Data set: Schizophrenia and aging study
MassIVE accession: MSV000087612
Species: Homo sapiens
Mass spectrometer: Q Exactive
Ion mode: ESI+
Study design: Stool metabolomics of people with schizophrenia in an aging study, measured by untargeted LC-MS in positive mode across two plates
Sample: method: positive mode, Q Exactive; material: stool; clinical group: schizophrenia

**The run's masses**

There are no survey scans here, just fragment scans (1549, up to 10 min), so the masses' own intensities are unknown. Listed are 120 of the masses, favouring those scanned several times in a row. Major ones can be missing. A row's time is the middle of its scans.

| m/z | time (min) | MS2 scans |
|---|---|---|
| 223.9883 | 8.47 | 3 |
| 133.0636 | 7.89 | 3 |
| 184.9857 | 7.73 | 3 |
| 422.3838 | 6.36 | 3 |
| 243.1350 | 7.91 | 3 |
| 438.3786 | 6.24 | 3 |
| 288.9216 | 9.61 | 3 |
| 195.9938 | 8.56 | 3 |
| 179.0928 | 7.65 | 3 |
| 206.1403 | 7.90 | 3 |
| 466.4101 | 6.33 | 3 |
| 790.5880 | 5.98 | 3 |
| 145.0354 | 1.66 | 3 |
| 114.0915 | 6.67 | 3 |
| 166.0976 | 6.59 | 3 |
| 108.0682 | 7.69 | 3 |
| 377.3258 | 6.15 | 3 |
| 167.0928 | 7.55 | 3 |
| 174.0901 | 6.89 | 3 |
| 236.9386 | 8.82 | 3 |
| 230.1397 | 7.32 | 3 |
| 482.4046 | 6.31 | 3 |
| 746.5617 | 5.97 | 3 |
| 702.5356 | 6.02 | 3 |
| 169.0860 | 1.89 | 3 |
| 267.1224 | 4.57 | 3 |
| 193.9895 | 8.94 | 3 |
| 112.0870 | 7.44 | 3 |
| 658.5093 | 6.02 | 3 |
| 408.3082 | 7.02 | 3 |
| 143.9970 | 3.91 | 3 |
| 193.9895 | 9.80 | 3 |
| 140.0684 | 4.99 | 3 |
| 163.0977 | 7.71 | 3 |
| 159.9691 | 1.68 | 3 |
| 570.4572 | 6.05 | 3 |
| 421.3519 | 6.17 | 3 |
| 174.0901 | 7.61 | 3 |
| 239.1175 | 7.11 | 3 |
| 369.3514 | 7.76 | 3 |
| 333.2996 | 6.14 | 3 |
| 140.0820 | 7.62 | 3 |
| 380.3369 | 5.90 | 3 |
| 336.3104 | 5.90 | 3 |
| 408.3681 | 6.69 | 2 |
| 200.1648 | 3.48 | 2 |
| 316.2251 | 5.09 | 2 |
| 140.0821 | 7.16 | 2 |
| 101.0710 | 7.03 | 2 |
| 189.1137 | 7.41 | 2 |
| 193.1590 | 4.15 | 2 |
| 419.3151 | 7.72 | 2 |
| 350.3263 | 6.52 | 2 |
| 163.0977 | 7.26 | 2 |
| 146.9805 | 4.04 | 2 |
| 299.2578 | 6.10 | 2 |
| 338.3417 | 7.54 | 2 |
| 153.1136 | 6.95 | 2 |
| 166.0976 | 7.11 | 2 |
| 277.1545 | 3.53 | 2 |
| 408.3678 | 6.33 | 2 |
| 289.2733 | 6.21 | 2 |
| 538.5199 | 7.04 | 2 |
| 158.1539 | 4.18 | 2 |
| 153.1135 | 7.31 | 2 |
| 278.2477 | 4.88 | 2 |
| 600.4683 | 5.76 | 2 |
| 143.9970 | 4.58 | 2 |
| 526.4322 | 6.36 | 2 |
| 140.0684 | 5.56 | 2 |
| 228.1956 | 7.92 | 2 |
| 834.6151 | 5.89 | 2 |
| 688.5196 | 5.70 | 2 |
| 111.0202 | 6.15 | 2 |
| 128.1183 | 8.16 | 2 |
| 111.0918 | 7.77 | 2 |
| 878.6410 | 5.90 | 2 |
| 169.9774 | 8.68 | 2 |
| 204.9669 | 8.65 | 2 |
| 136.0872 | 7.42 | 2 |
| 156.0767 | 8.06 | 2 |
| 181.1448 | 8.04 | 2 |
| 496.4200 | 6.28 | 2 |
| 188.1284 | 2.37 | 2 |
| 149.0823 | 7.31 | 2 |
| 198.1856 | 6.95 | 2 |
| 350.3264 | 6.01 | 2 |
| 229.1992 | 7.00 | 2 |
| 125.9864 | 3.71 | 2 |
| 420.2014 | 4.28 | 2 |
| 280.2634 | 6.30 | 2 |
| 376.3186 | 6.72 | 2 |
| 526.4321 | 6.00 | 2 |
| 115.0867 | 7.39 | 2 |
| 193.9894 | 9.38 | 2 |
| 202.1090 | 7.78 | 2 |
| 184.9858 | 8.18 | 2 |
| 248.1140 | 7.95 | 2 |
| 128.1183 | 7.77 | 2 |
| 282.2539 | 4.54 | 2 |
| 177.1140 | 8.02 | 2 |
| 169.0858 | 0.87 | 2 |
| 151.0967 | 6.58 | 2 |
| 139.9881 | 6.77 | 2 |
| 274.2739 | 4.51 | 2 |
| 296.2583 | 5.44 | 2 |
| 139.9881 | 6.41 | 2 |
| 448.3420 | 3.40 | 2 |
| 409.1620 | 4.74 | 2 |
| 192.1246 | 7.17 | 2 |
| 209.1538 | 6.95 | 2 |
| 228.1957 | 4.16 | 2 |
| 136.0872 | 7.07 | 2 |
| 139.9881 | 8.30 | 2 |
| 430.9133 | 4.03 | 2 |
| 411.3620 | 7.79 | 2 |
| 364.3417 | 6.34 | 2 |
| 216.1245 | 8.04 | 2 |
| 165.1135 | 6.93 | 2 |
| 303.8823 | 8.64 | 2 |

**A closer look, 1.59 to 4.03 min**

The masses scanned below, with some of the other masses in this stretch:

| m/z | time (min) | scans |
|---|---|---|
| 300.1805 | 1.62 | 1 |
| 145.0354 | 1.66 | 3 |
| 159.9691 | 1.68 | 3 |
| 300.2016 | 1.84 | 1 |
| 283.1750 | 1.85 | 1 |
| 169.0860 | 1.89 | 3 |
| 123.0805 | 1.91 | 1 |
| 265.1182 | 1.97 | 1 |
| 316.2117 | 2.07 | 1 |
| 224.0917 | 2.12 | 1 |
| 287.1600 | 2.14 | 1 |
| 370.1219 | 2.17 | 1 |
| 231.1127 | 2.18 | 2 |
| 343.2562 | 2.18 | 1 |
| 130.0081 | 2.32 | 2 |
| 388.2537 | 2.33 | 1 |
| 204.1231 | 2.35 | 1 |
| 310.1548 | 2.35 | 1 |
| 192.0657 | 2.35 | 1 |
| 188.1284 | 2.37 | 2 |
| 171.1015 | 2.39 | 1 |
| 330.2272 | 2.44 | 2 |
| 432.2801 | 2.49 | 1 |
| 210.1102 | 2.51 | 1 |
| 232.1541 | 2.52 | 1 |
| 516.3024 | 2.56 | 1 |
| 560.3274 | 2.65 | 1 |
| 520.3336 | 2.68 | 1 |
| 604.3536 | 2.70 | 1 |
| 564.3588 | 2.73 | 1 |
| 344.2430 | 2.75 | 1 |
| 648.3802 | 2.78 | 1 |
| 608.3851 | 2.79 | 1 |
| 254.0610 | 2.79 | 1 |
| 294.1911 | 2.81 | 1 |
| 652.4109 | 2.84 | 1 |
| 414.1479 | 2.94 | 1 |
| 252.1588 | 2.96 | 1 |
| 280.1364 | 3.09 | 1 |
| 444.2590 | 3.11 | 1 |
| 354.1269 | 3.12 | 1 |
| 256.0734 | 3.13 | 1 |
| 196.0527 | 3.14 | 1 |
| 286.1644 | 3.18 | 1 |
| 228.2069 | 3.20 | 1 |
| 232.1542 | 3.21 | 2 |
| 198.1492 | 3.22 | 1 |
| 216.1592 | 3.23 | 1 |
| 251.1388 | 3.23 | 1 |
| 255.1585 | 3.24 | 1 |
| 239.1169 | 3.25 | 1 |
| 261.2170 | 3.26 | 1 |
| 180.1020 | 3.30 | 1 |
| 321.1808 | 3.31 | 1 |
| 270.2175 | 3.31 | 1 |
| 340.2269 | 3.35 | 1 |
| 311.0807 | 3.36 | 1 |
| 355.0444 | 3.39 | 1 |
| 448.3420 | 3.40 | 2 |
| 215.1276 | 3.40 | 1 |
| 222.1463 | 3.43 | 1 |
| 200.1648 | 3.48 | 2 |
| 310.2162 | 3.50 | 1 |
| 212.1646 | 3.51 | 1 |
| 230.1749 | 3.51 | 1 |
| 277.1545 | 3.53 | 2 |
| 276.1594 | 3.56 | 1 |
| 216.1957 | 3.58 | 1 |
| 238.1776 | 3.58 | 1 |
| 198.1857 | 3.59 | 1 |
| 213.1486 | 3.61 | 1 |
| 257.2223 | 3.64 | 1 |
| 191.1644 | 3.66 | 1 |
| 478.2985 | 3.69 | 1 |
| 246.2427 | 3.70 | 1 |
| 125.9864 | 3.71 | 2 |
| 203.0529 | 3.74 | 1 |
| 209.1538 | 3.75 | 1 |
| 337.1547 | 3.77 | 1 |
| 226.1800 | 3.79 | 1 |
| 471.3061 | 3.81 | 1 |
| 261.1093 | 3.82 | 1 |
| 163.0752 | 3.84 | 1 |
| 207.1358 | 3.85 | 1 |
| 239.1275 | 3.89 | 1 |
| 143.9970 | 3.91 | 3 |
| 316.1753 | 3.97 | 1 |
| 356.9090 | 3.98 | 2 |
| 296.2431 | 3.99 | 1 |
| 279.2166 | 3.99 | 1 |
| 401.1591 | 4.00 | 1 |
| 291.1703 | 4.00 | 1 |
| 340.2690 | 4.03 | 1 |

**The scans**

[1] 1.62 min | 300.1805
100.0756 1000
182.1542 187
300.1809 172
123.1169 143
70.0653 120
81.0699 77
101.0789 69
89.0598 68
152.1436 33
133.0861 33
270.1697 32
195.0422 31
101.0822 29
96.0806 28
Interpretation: Composition C15H26NO5+; not identified further. Estimated probability 0.99.
Annotated peaks:
70.0653 C4H8N+
81.0699 C6H9+
89.0598 C4H9O2+
100.0756 C5H10NO+
123.1169 C9H15+ loss of C6H11NO5
182.1542 C11H20NO+ loss of C4H6O4
300.1809 precursor

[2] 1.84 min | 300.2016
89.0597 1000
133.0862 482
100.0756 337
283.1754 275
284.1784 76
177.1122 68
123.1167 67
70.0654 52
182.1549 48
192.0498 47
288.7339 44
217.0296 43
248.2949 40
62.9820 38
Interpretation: Composition C12H30NO7+; not identified further. Estimated probability 1.00.
Annotated peaks:
89.0597 C4H9O2+
123.1167 C9H15+
133.0862 C6H13O3+
182.1549 C11H20NO+
283.1754 C12H27O7+ loss of NH3

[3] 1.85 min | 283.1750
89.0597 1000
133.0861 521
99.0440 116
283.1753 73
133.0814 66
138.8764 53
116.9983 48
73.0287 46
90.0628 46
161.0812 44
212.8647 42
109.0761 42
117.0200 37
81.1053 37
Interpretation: [M+H]+ of C12H26O7; a weak lead is Hexaethylene glycol, OCCOCCOCCOCCOCCOCCO or something close to it. Estimated probability 0.63.
Ranked candidates for C12H26O7 [M+H]+:
Hexaethylene glycol, OCCOCCOCCOCCOCCOCCO: 43%
COC(COCCOCCOCCOCCO)OC: 3%
none of these: 54%
Annotated peaks:
73.0287 C3H5O2+
89.0597 C4H9O2+ loss of C8H18O5
99.0440 C5H7O2+
133.0861 C6H13O3+ loss of C6H14O4
283.1753 precursor

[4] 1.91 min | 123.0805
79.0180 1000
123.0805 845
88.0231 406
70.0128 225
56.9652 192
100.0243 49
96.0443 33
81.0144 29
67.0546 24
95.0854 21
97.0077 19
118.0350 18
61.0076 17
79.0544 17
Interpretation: C8H11O+; most likely C8H10O as [M+H]+. No structure assigned. Estimated probability 0.98.
Annotated peaks:
79.0180 C5H3O+ loss of C3H8
123.0805 precursor

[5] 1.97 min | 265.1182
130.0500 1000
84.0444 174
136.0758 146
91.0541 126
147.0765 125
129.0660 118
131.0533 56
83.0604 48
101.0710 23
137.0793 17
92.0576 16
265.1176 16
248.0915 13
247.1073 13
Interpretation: C13H16N2O4, seen as [M+H]+. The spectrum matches Phenylacetylglutamine, N=C(O)CCC(N=C(O)Cc1ccccc1)C(=O)O (MSI level 2).
Annotated peaks:
83.0604 C4H7N2+ loss of C9H10O4
84.0444 C4H6NO+ loss of C9H11NO3
91.0541 C7H7+ benzyl/tropylium
101.0710 C4H9N2O+ loss of C9H8O3
129.0660 C5H9N2O2+ loss of C8H8O2
130.0500 C5H8NO3+ (*C(CCC(=N)O)C(=O)O)
136.0758 C8H10NO+ (*N=C(O)Cc1ccccc1)
147.0765 C5H11N2O3+ loss of C8H6O
247.1073 C13H15N2O3+ loss of H2O
248.0915 C13H14NO4+ loss of NH3
265.1176 precursor

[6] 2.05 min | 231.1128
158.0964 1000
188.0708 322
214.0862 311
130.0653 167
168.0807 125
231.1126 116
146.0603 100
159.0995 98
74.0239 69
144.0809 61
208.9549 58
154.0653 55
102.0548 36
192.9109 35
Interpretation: Level 2: Tetrahydroharman-3-carboxylic acid | C13H14N2O2 | [M+H]+ | CC1NC(C(=O)O)Cc2c1[nH]c1ccccc21 Stereochemistry is not determined.
Annotated peaks:
74.0239 C2H4NO2+ loss of C11H11N
102.0548 C4H8NO2+ loss of C9H7N
130.0653 C9H8N+ indolylmethyl (quinolinium)
144.0809 C10H10N+ loss of C3H5NO2
146.0603 C9H8NO+ loss of C4H7NO
154.0653 C11H8N+ loss of C2H7NO2
158.0964 C11H12N+ loss of C2H3NO2
168.0807 C12H10N+ loss of CH5NO2
188.0708 C11H10NO2+ loss of C2H5N
214.0862 C13H12NO2+ loss of NH3
231.1126 precursor

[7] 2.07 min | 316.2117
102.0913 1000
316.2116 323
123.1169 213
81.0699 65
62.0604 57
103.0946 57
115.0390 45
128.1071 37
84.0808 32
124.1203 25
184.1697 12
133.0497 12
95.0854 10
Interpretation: C16H30NO5+; most likely C16H29NO5 as [M+H]+. No structure assigned. Estimated probability 0.92.
Ranked candidates for C16H29NO5 [M+H]+:
COC(=O)CCC(=O)OCCN1C(C)(C)CC(O)CC1(C)C: 11%
CC1(C)CC(OC(=O)CCCC(=O)O)CC(C)(C)N1CCO (in silico): 3%
COC(=O)CCC(=O)OC1CC(C)(C)N(CCO)C(C)(C)C1 (in silico): 3%
none of these: 83%
Annotated peaks:
62.0604 C2H8NO+
81.0699 C6H9+
102.0913 C5H12NO+
115.0390 C5H7O3+
123.1169 C9H15+ loss of C7H15NO5
316.2116 precursor

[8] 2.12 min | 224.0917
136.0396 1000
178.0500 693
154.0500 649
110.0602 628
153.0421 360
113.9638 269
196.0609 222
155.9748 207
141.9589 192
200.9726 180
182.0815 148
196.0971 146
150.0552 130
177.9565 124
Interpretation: C11H14NO4+; most likely C11H13NO4 as [M+H]+. No structure assigned. Estimated probability 0.97.
Annotated peaks:
110.0602 C6H8NO+ loss of C5H6O3
136.0396 C7H6NO2+ loss of C4H8O2
150.0552 C8H8NO2+ loss of C3H6O2
153.0421 C7H7NO3+•
154.0500 C7H8NO3+ loss of C4H6O
178.0500 C9H8NO3+ loss of C2H6O
182.0815 C9H12NO3+ loss of C2H2O
196.0609 C9H10NO4+ loss of C2H4
196.0971 C10H14NO3+ loss of CO

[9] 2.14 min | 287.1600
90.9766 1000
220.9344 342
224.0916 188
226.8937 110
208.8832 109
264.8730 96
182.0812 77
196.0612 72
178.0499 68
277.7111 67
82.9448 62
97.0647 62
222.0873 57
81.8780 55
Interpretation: Best ion formula, uncertain: C13H23N2O5+. This ion alone may not settle the call. Much of the strong signal is not assigned to this ion.

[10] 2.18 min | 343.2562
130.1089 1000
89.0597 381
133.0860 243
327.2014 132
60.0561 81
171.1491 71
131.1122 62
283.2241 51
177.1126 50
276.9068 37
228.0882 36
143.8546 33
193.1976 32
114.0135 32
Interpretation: By mass alone: 133.0860 C6H13O3+, 89.0597 C4H9O2+. Often a marker: 133.0860 (polyethylene glycol unit), 89.0597 (polyethylene glycol unit); isomers are possible.

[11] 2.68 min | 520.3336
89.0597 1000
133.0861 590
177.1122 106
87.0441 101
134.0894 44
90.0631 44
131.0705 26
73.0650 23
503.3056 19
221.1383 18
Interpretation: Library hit: undecaethylene glycol; C22H46O12; [M+NH4]+; OCCOCCOCCOCCOCCOCCOCCOCCOCCOCCOCCO. Isomers are not excluded.
Annotated peaks:
73.0650 C4H9O+
87.0441 C4H7O2+
89.0597 C4H9O2+ (*CCOCCO)
131.0705 C6H11O3+
133.0861 C6H13O3+ (*CCOCCOCCO)
177.1122 C8H17O4+ (*CCOCCOCCOCCO)
221.1383 C10H21O5+ (*CCOCCOCCOCCOCCO)
503.3056 C22H47O12+ loss of NH3

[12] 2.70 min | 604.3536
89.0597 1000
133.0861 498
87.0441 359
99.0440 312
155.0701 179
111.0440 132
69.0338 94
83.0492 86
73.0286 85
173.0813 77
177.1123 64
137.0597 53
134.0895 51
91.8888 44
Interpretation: C26H54NO14+; most likely C26H50O14 as [M+NH4]+. No structure assigned. Estimated probability 0.91.
Ranked candidates for C26H50O14 [M+NH4]+:
OCCOCCOCCOCCOCCOC1COC2C(OCCOCCOCCOCCOCCO)COC12 (in silico): 11%
OCCOCCOCCOCCOCCOCCOC1COC2C(OCCOCCOCCOCCO)COC12 (in silico): 4%
none of these: 85%
Annotated peaks:
69.0338 C4H5O+
73.0286 C3H5O2+
83.0492 C5H7O+
87.0441 C4H7O2+
89.0597 C4H9O2+
99.0440 C5H7O2+
111.0440 C6H7O2+
133.0861 C6H13O3+
137.0597 C8H9O2+
155.0701 C8H11O3+
173.0813 C8H13O4+
177.1123 C8H17O4+

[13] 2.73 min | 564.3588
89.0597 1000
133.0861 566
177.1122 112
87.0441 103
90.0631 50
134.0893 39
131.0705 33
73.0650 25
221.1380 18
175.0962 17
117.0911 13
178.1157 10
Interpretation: [M+NH4]+ of dodecaethylene glycol (C24H50O13); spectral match. OCCOCCOCCOCCOCCOCCOCCOCCOCCOCCOCCOCCO Isomers are not excluded.
Annotated peaks:
73.0650 C4H9O+
87.0441 C4H7O2+
89.0597 C4H9O2+ (*CCOCCO)
117.0911 C6H13O2+
131.0705 C6H11O3+
133.0861 C6H13O3+ (*CCOCCOCCO)
175.0962 C8H15O4+
177.1122 C8H17O4+ (*CCOCCOCCOCCO)
221.1380 C10H21O5+ (*CCOCCOCCOCCOCCO)

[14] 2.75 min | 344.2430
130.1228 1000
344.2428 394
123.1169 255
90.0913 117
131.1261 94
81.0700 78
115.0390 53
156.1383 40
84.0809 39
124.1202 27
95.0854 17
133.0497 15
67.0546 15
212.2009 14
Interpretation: C18H34NO5+; most likely C18H33NO5 as [M+H]+. No structure assigned. Estimated probability 0.93.
Annotated peaks:
81.0700 C6H9+
90.0913 C4H12NO+
115.0390 C5H7O3+
123.1169 C9H15+
130.1228 C7H16NO+
156.1383 C9H18NO+ loss of C9H16O4
344.2428 precursor

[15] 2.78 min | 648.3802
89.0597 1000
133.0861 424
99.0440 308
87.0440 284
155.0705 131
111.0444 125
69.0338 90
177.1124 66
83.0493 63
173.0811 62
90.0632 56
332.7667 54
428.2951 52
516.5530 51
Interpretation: C28H58NO15+; most likely C28H54O15 as [M+NH4]+. No structure assigned. Estimated probability 0.92.
Ranked candidates for C28H54O15 [M+NH4]+:
OCCOCCOCCOCCOCCOCCOC1COC2C(OCCOCCOCCOCCOCCO)COC12 (in silico): 14%
none of these: 86%
Annotated peaks:
69.0338 C4H5O+
83.0493 C5H7O+
87.0440 C4H7O2+
89.0597 C4H9O2+
99.0440 C5H7O2+
111.0444 C6H7O2+
133.0861 C6H13O3+
155.0705 C8H11O3+
173.0811 C8H13O4+
177.1124 C8H17O4+

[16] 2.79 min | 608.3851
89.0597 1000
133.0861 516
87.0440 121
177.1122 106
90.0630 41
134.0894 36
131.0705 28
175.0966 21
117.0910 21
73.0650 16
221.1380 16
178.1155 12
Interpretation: Level 3: C26H54O14 | [M+NH4]+ | HO-PEG13-OH or isomer | OCCOCCOCCOCCOCCOCCOCCOCCOCCOCCOCCOCCOCCO.
Annotated peaks:
73.0650 C4H9O+
87.0440 C4H7O2+
89.0597 C4H9O2+
117.0910 C6H13O2+
133.0861 C6H13O3+
177.1122 C8H17O4+
221.1380 C10H21O5+

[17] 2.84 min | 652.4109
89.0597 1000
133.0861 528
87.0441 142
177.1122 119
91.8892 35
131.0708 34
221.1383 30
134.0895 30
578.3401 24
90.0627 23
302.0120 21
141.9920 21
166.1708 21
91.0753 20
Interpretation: C28H58O15, [M+NH4]+: HO-PEG14-OH or an isomer (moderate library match). OCCOCCOCCOCCOCCOCCOCCOCCOCCOCCOCCOCCOCCOCCO.
Annotated peaks:
87.0441 C4H7O2+
89.0597 C4H9O2+
131.0708 C6H11O3+
133.0861 C6H13O3+
177.1122 C8H17O4+
221.1383 C10H21O5+

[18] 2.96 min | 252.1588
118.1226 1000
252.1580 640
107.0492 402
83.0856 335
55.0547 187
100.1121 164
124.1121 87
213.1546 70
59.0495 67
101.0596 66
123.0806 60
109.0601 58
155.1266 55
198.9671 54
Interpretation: Formula candidates: C14H22NO3+ 0.53. Top candidate: [M+H]+ of C14H21NO3. Under C14H22NO3+: assigned product ions: 124.1121 C8H14N+, 123.0806 C8H11O+, 118.1226 C6H16NO+, 107.0492 C7H7O+, 101.0596 C5H9O2+, 100.1121 C6H14N+, 83.0856 C6H11+, 59.0495 C3H7O+, 55.0547 C4H7+.

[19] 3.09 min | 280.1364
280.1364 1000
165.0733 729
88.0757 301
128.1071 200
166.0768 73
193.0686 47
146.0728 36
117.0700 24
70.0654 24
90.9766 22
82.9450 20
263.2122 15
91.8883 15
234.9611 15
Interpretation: [M+H]+, C15H21NO2S, CSc1ccc(C(=O)C(C)(C)N2CCOCC2)cc1, 2-Methyl-4'-(methylthio)-2-morpholinopropiophenone [level 2] No standard was run, so an isomer is possible.
Annotated peaks:
70.0654 C4H8N+
88.0757 C4H10NO+ (*N1CCOCC1)
117.0700 C9H9+ loss of C6H13NO2S
128.1071 C7H14NO+ (*C(C)(C)N1CCOCC1)
165.0733 C10H13S+ loss of C5H9NO2
193.0686 C11H13OS+ (*C(C)(C)C(=O)c1ccc(SC)cc1)
280.1364 precursor

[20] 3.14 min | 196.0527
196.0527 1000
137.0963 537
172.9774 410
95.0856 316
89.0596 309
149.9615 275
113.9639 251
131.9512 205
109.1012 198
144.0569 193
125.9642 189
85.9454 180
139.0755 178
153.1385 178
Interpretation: By mass alone: 95.0856 C7H11+.

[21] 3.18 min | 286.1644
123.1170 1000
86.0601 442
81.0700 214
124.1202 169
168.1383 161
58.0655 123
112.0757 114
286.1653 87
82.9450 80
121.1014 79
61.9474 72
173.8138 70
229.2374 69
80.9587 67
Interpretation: C14H24NO5+; most likely C14H23NO5 as [M+H]+. No structure assigned. Estimated probability 0.95.
Ranked candidates for C14H23NO5 [M+H]+:
CC1(C)CC(OC(=O)CCC(=O)O)CC(C)(C)N1C=O (in silico): 21%
none of these: 79%
Annotated peaks:
58.0655 C3H8N+
81.0700 C6H9+
86.0601 C4H8NO+
112.0757 C6H10NO+ loss of C8H14O4
121.1014 C9H13+ loss of C5H11NO5
123.1170 C9H15+ loss of C5H9NO5
168.1383 C10H18NO+ loss of C4H6O4
286.1653 precursor

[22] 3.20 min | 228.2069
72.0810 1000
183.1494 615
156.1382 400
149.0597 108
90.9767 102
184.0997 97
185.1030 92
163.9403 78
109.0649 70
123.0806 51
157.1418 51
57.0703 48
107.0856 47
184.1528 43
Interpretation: Composition C12H26N3O+; not identified further. Estimated probability 0.92.
Annotated peaks:
57.0703 C4H9+ loss of C8H17N3O
72.0810 C4H10N+ loss of C8H16N2O
107.0856 C8H11+
109.0649 C7H9O+
123.0806 C8H11O+
156.1382 C9H18NO+ loss of C3H8N2
183.1494 C10H19N2O+ loss of C2H7N

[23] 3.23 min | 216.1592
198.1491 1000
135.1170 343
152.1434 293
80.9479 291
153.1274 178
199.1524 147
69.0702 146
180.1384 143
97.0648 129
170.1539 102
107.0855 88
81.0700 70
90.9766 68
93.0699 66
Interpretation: Composition C11H22NO3+; not identified further. Estimated probability 1.00.
Annotated peaks:
69.0702 C5H9+ loss of C6H13NO3
81.0700 C6H9+ loss of C5H13NO3
93.0699 C7H9+
97.0648 C6H9O+ loss of C5H13NO2
107.0855 C8H11+
135.1170 C10H15+
152.1434 C10H18N+ loss of CH2O2 + H2O
153.1274 C10H17O+ loss of CH5NO2
170.1539 C10H20NO+ loss of CH2O2
180.1384 C11H18NO+ loss of 2 H2O
198.1491 C11H20NO2+ loss of H2O

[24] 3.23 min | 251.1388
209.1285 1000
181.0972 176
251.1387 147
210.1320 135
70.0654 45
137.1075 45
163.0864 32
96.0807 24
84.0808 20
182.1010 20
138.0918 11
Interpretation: C13H19N2O3+; most likely C13H18N2O3 as [M+H]+. No structure assigned. Estimated probability 0.73.
Ranked candidates for C13H18N2O3 [M+H]+:
CCOC(=O)C(C(C)=O)c1nc2c([nH]1)CCCC2: 14%
none of these: 86%
Annotated peaks:
70.0654 C4H8N+ loss of C9H11NO3
137.1075 C8H13N2+ loss of C5H6O3
181.0972 C9H13N2O2+ loss of C4H6O
209.1285 C11H17N2O2+ loss of C2H2O
251.1387 precursor

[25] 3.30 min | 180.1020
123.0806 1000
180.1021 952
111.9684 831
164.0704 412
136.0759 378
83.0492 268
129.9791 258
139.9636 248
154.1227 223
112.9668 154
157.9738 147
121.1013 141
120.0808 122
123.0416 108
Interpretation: Composition C10H14NO2+; not identified further. Estimated probability 1.00.
Annotated peaks:
83.0492 C5H7O+ loss of C5H7NO
120.0808 C8H10N+ loss of C2H4O2
121.1013 C9H13+ loss of CHNO2
123.0806 C8H11O+ loss of C2H3NO
136.0759 C8H10NO+ loss of C2H4O
164.0704 C9H10NO2+ loss of CH4
180.1021 precursor

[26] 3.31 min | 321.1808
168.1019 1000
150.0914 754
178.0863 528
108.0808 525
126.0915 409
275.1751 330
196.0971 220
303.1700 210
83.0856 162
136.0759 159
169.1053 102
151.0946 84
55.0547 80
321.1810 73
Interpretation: C17H25N2O4+; most likely C17H24N2O4 as [M+H]+. No structure assigned. Estimated probability 0.92.
Annotated peaks:
55.0547 C4H7+
83.0856 C6H11+
108.0808 C7H10N+
126.0915 C7H12NO+ loss of C10H13NO3
136.0759 C8H10NO+ loss of C9H15NO3
150.0914 C9H12NO+ loss of C8H13NO3
168.1019 C9H14NO2+ loss of C8H11NO2
178.0863 C10H12NO2+ loss of C7H13NO2
196.0971 C10H14NO3+ loss of C7H11NO
275.1751 C16H23N2O2+ loss of CH2O2
303.1700 C17H23N2O3+ loss of H2O
321.1810 precursor

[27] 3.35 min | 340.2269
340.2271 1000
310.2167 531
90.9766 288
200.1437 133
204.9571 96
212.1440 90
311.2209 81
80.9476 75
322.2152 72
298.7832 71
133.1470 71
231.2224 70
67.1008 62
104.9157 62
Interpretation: Best ion formula, uncertain: C22H30NO2+.

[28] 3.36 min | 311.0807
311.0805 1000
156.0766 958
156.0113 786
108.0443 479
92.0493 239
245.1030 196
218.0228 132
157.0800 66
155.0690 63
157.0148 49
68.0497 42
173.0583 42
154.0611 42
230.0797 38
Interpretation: C12H14N4O4S, seen as [M+H]+. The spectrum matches Sulfadimethoxine, COc1cc(NS(=O)(=O)c2ccc(N)cc2)nc(OC)n1 (MSI level 2). The spectrum does not separate it from Sulfadoxine (COc1ncnc(NS(=O)(=O)c2ccc(N)cc2)c1OC).
Annotated peaks:
68.0497 C4H6N+
92.0493 C6H6N+
108.0443 C6H6NO+
154.0611 C6H8N3O2+ loss of C6H7NO2S
156.0113 C6H6NO2S+ loss of C6H9N3O2
156.0766 C6H10N3O2+ loss of C6H5NO2S
218.0228 C6H8N3O4S+ loss of C6H7N
245.1030 C12H13N4O2+ loss of H2O2S
311.0805 precursor

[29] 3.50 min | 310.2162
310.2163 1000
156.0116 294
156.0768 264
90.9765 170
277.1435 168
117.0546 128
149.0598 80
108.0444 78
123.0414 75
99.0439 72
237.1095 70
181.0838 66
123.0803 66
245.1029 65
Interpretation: By mass alone: 123.0803 C8H11O+, 108.0444 C6H6NO+, 99.0439 C5H7O2+.

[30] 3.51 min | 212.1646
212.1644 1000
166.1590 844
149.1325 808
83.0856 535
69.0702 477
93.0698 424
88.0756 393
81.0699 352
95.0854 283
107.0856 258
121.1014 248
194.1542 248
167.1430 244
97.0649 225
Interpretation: Composition C12H22NO2+; not identified further. Estimated probability 1.00.
Annotated peaks:
69.0702 C5H9+ loss of C7H13NO2
81.0699 C6H9+ loss of C6H13NO2
83.0856 C6H11+ loss of C6H11NO2
88.0756 C4H10NO+ loss of C8H12O
93.0698 C7H9+ loss of C5H13NO2
95.0854 C7H11+ loss of C5H11NO2
97.0649 C6H9O+ loss of C6H13NO
107.0856 C8H11+ loss of C4H11NO2
121.1014 C9H13+ loss of C3H9NO2
149.1325 C11H17+ loss of CH5NO2
166.1590 C11H20N+ loss of CH2O2
167.1430 C11H19O+ loss of CH3NO
194.1542 C12H20NO+ loss of H2O
212.1644 precursor

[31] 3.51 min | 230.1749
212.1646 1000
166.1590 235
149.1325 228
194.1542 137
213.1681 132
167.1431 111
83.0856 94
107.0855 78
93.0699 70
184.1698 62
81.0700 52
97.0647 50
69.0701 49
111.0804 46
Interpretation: C12H24NO3+; most likely C12H23NO3 as [M+H]+. No structure assigned. Estimated probability 0.97. Likely class: Fatty Acyls.
Ranked candidates for C12H23NO3 [M+H]+:
12-amino-12-oxododecanoic acid, NC(=O)CCCCCCCCCCC(=O)O (in silico): 21%
none of these: 79%
Annotated peaks:
69.0701 C5H9+ loss of C7H15NO3
81.0700 C6H9+ loss of C6H15NO3
83.0856 C6H11+ loss of C6H13NO3
93.0699 C7H9+
97.0647 C6H9O+ loss of C6H15NO2
107.0855 C8H11+
111.0804 C7H11O+ loss of C5H13NO2
149.1325 C11H17+
166.1590 C11H20N+ loss of CH2O2 + H2O
167.1431 C11H19O+ loss of CH5NO2
184.1698 C11H22NO+ loss of CH2O2
194.1542 C12H20NO+ loss of 2 H2O
212.1646 C12H22NO2+ loss of H2O

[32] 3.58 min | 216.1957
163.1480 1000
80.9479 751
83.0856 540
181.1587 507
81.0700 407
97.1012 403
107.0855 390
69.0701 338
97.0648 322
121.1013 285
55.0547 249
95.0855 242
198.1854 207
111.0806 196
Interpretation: Composition C12H26NO2+; not identified further. Estimated probability 1.00.
Ranked candidates for C12H25NO2 [M+H]+:
12-hydroxydodecanamide, NC(=O)CCCCCCCCCCCO: 15%
3-hydroxydodecanamide, CCCCCCCCCC(O)CC(N)=O: 7%
none of these: 78%
Annotated peaks:
55.0547 C4H7+ loss of C8H19NO2
69.0701 C5H9+ loss of C7H17NO2
81.0700 C6H9+
83.0856 C6H11+ loss of C6H15NO2
95.0855 C7H11+
97.0648 C6H9O+
97.1012 C7H13+ loss of C5H13NO2
107.0855 C8H11+
111.0806 C7H11O+
121.1013 C9H13+
163.1480 C12H19+ loss of 2 H2O + NH3
181.1587 C12H21O+ loss of H2O + NH3
198.1854 C12H24NO+ loss of H2O

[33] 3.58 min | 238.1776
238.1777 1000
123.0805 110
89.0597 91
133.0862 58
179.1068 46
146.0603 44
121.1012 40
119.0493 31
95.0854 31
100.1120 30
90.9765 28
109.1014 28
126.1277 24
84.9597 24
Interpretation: Composition C12H25NNaO2+; not identified further. This ion alone may not settle the call. Estimated probability 0.98.
Annotated peaks:
95.0854 C7H11+
100.1120 C6H14N+ loss of C6H11NaO2
109.1014 C8H13+
121.1012 C9H13+
123.0805 C8H11O+
126.1277 C8H16N+ loss of C4H9NaO2
238.1777 precursor

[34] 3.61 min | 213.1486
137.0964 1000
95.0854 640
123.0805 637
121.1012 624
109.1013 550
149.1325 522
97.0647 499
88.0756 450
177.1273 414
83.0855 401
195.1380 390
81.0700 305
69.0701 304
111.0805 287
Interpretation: C12H21O3+; most likely C12H20O3 as [M+H]+. No structure assigned. Estimated probability 0.95.
Annotated peaks:
69.0701 C5H9+ loss of C7H12O3
81.0700 C6H9+ loss of C6H12O3
83.0855 C6H11+ loss of C6H10O3
95.0854 C7H11+ loss of C5H10O3
97.0647 C6H9O+ loss of C6H12O2
109.1013 C8H13+ loss of C4H8O3
111.0805 C7H11O+ loss of C5H10O2
121.1012 C9H13+ loss of C3H8O3
123.0805 C8H11O+ loss of C4H10O2
137.0964 C9H13O+ loss of C3H8O2
149.1325 C11H17+ loss of CH2O2 + H2O
177.1273 C12H17O+ loss of 2 H2O
195.1380 C12H19O2+ loss of H2O

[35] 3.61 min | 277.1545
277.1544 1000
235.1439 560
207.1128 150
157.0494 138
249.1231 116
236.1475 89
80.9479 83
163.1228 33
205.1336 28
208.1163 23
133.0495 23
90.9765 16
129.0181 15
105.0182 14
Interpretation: C15H21N2O3+; most likely C15H20N2O3 as [M+H]+. No structure assigned. Estimated probability 0.74.
Ranked candidates for C15H20N2O3 [M+H]+:
ethyl 4-(4-acetylpiperazin-1-yl)benzoate, CCOC(=O)c1ccc(N2CCN(C(C)=O)CC2)cc1: 11%
none of these: 89%
Annotated peaks:
163.1228 C10H15N2+ loss of C5H6O3
205.1336 C12H17N2O+ loss of C3H4O2
207.1128 C11H15N2O2+ loss of C4H6O
235.1439 C13H19N2O2+ loss of C2H2O
249.1231 C13H17N2O3+ loss of C2H4
277.1544 precursor

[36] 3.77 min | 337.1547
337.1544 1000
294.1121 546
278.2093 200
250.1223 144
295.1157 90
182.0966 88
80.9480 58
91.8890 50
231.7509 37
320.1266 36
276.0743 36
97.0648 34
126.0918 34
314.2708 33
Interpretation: C20H21N2O3+; most likely C20H20N2O3 as [M+H]+. No structure assigned. Estimated probability 0.73.
Annotated peaks:
97.0648 C6H9O+
126.0918 C7H12NO+
182.0966 C13H12N+ loss of C7H9NO3
250.1223 C17H16NO+ loss of C3H5NO2
294.1121 C18H16NO3+ loss of C2H5N
337.1544 precursor

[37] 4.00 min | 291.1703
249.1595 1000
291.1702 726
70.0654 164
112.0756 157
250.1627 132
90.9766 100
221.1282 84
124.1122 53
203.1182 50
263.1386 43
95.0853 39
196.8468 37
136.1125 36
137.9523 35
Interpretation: C16H23N2O3+; most likely C16H22N2O3 as [M+H]+. No structure assigned. Estimated probability 0.81.
Annotated peaks:
70.0654 C4H8N+
112.0756 C6H10NO+ loss of C10H13NO2
124.1122 C8H14N+ loss of C8H9NO3
203.1182 C12H15N2O+ loss of C4H8O2
221.1282 C12H17N2O2+ loss of C4H6O
249.1595 C14H21N2O2+ loss of C2H2O
263.1386 C14H19N2O3+ loss of C2H4
291.1702 precursor

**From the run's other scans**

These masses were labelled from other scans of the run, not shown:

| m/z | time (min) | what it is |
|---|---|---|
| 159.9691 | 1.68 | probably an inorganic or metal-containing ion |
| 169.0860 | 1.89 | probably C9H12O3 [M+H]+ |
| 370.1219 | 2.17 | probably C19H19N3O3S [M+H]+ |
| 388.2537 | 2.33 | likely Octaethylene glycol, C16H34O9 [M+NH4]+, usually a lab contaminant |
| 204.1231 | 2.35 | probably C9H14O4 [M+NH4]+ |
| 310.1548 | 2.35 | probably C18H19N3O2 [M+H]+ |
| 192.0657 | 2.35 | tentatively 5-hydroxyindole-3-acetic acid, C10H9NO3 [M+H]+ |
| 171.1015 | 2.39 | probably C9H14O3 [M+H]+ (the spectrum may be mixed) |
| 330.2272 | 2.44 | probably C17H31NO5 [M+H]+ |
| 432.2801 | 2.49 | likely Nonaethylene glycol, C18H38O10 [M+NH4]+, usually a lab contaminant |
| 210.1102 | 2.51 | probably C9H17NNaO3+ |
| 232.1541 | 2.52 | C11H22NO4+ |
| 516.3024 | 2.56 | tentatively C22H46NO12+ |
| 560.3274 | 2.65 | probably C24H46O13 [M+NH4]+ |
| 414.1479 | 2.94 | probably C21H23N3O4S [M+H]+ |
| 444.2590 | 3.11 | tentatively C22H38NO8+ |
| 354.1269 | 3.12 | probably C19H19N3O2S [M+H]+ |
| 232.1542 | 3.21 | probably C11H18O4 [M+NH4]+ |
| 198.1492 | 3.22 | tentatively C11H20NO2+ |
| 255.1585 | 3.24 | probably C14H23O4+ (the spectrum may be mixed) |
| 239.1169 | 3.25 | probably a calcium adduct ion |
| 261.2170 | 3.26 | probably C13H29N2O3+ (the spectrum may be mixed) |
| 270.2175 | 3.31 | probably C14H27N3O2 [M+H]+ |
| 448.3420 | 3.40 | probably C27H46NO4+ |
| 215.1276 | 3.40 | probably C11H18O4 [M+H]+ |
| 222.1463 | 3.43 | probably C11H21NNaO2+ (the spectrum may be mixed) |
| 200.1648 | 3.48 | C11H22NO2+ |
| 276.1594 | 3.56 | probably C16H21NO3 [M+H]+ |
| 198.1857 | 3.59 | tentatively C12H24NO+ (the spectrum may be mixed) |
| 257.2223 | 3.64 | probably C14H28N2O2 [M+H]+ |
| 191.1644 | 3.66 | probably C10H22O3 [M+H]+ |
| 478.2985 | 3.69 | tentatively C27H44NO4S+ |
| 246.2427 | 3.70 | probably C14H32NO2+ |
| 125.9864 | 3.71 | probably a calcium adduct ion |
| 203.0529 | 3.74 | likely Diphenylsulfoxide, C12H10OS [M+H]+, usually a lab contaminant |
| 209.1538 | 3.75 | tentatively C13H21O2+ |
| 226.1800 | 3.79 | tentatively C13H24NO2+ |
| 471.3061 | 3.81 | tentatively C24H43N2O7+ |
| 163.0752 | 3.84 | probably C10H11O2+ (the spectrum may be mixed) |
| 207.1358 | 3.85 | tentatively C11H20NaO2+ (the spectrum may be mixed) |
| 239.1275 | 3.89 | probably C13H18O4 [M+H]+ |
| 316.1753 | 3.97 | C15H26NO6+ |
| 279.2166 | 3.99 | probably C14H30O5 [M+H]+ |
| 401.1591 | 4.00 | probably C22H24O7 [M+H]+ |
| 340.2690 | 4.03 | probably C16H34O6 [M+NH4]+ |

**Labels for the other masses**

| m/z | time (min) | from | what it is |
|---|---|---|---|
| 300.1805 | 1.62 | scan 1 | C15H26NO5+ |
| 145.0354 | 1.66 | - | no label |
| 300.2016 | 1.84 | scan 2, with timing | probably [M+NH4]+ of the molecule that gives 283.1750 (tentatively Hexaethylene glycol or an isomer), usually a lab contaminant |
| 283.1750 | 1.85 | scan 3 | tentatively Hexaethylene glycol or an isomer, C12H26O7 [M+H]+, usually a lab contaminant |
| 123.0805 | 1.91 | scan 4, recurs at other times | probably C8H10O [M+H]+ (perhaps background, or a peak's tail) |
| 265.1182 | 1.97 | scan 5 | putatively Phenylacetylglutamine, C13H16N2O4 [M+H]+ |
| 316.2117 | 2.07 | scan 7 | probably C16H29NO5 [M+H]+ |
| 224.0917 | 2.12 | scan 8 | probably C11H13NO4 [M+H]+ |
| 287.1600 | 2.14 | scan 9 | tentatively C13H23N2O5+ (the spectrum may be mixed) |
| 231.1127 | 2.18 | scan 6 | putatively Tetrahydroharman-3-carboxylic acid, C13H14N2O2 [M+H]+ |
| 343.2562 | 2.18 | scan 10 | no label |
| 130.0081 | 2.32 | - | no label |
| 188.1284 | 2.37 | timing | probably [M+NH4]+ of the molecule that gives 171.1015 (C9H14O3) |
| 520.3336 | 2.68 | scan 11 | putatively undecaethylene glycol, C22H46O12 [M+NH4]+, usually a lab contaminant |
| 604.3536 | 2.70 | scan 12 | probably C26H50O14 [M+NH4]+ |
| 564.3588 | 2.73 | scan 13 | putatively dodecaethylene glycol, C24H50O13 [M+NH4]+, usually a lab contaminant |
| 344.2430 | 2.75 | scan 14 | probably C18H33NO5 [M+H]+ |
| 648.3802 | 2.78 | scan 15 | probably C28H54O15 [M+NH4]+ |
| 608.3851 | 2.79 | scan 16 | tentatively HO-PEG13-OH or an isomer, C26H54O14 [M+NH4]+, usually a lab contaminant |
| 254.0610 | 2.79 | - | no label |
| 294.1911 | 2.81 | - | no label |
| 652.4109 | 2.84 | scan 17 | tentatively HO-PEG14-OH or an isomer, C28H58O15 [M+NH4]+, usually a lab contaminant |
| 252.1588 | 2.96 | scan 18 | no label |
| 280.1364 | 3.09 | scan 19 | putatively 2-Methyl-4'-(methylthio)-2-morpholinopropiophenone, C15H21NO2S [M+H]+, usually a lab contaminant |
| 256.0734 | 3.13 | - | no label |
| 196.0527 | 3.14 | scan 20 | no label |
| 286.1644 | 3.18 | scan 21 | probably C14H23NO5 [M+H]+ |
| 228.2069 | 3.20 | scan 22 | C12H26N3O+ |
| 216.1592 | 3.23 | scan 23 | C11H22NO3+ |
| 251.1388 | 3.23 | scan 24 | probably C13H18N2O3 [M+H]+ |
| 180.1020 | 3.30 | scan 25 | C10H14NO2+ |
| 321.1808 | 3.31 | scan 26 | probably C17H24N2O4 [M+H]+ |
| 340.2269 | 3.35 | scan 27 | tentatively C22H30NO2+ |
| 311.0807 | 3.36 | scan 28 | putatively Sulfadimethoxine or an isomer, C12H14N4O4S [M+H]+, often an added standard |
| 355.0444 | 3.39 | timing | probably [M+2Na-H]+ of the molecule that gives 311.0807 (putatively Sulfadimethoxine or an isomer), often an added standard |
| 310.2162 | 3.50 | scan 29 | no label |
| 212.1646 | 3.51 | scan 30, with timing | probably [M+H-H2O]+ of the molecule that gives 230.1749 (C12H23NO3) |
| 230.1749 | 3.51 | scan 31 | probably C12H23NO3 [M+H]+ |
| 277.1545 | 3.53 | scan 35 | probably C15H20N2O3 [M+H]+ |
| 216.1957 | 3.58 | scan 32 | C12H26NO2+ |
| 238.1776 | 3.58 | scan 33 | probably C12H25NNaO2+ |
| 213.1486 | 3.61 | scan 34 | probably C12H20O3 [M+H]+ |
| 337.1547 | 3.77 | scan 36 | probably C20H20N2O3 [M+H]+ |
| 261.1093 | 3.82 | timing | probably [M+Na]+ of the molecule that gives 239.1275 (C13H18O4) |
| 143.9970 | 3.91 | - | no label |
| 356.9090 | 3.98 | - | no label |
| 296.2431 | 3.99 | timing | probably [M+NH4]+ of the molecule that gives 279.2166 (C14H30O5) |
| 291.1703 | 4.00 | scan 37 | probably C16H22N2O3 [M+H]+ |

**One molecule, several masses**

- At 1.85 min, 2 masses probably come from one molecule, tentatively Hexaethylene glycol or an isomer (C12H26O7), usually a lab contaminant: 283.1750 [M+H]+ and 300.2016 [M+NH4]+.
- At 2.39 min, 2 masses probably come from one molecule, C9H14O3: 171.1015 [M+H]+ and 188.1284 [M+NH4]+.
- At 3.36 min, 2 masses probably come from one molecule, putatively Sulfadimethoxine or an isomer (C12H14N4O4S), often an added standard: 311.0807 [M+H]+ and 355.0444 [M+2Na-H]+.
- At 3.51 min, 2 masses probably come from one molecule, C12H23NO3: 230.1749 [M+H]+ and 212.1646 [M+H-H2O]+.
- At 3.89 min, 2 masses probably come from one molecule, C13H18O4: 239.1275 [M+H]+ and 261.1093 [M+Na]+.
- At 3.99 min, 2 masses probably come from one molecule, C14H30O5: 279.2166 [M+H]+ and 296.2431 [M+NH4]+.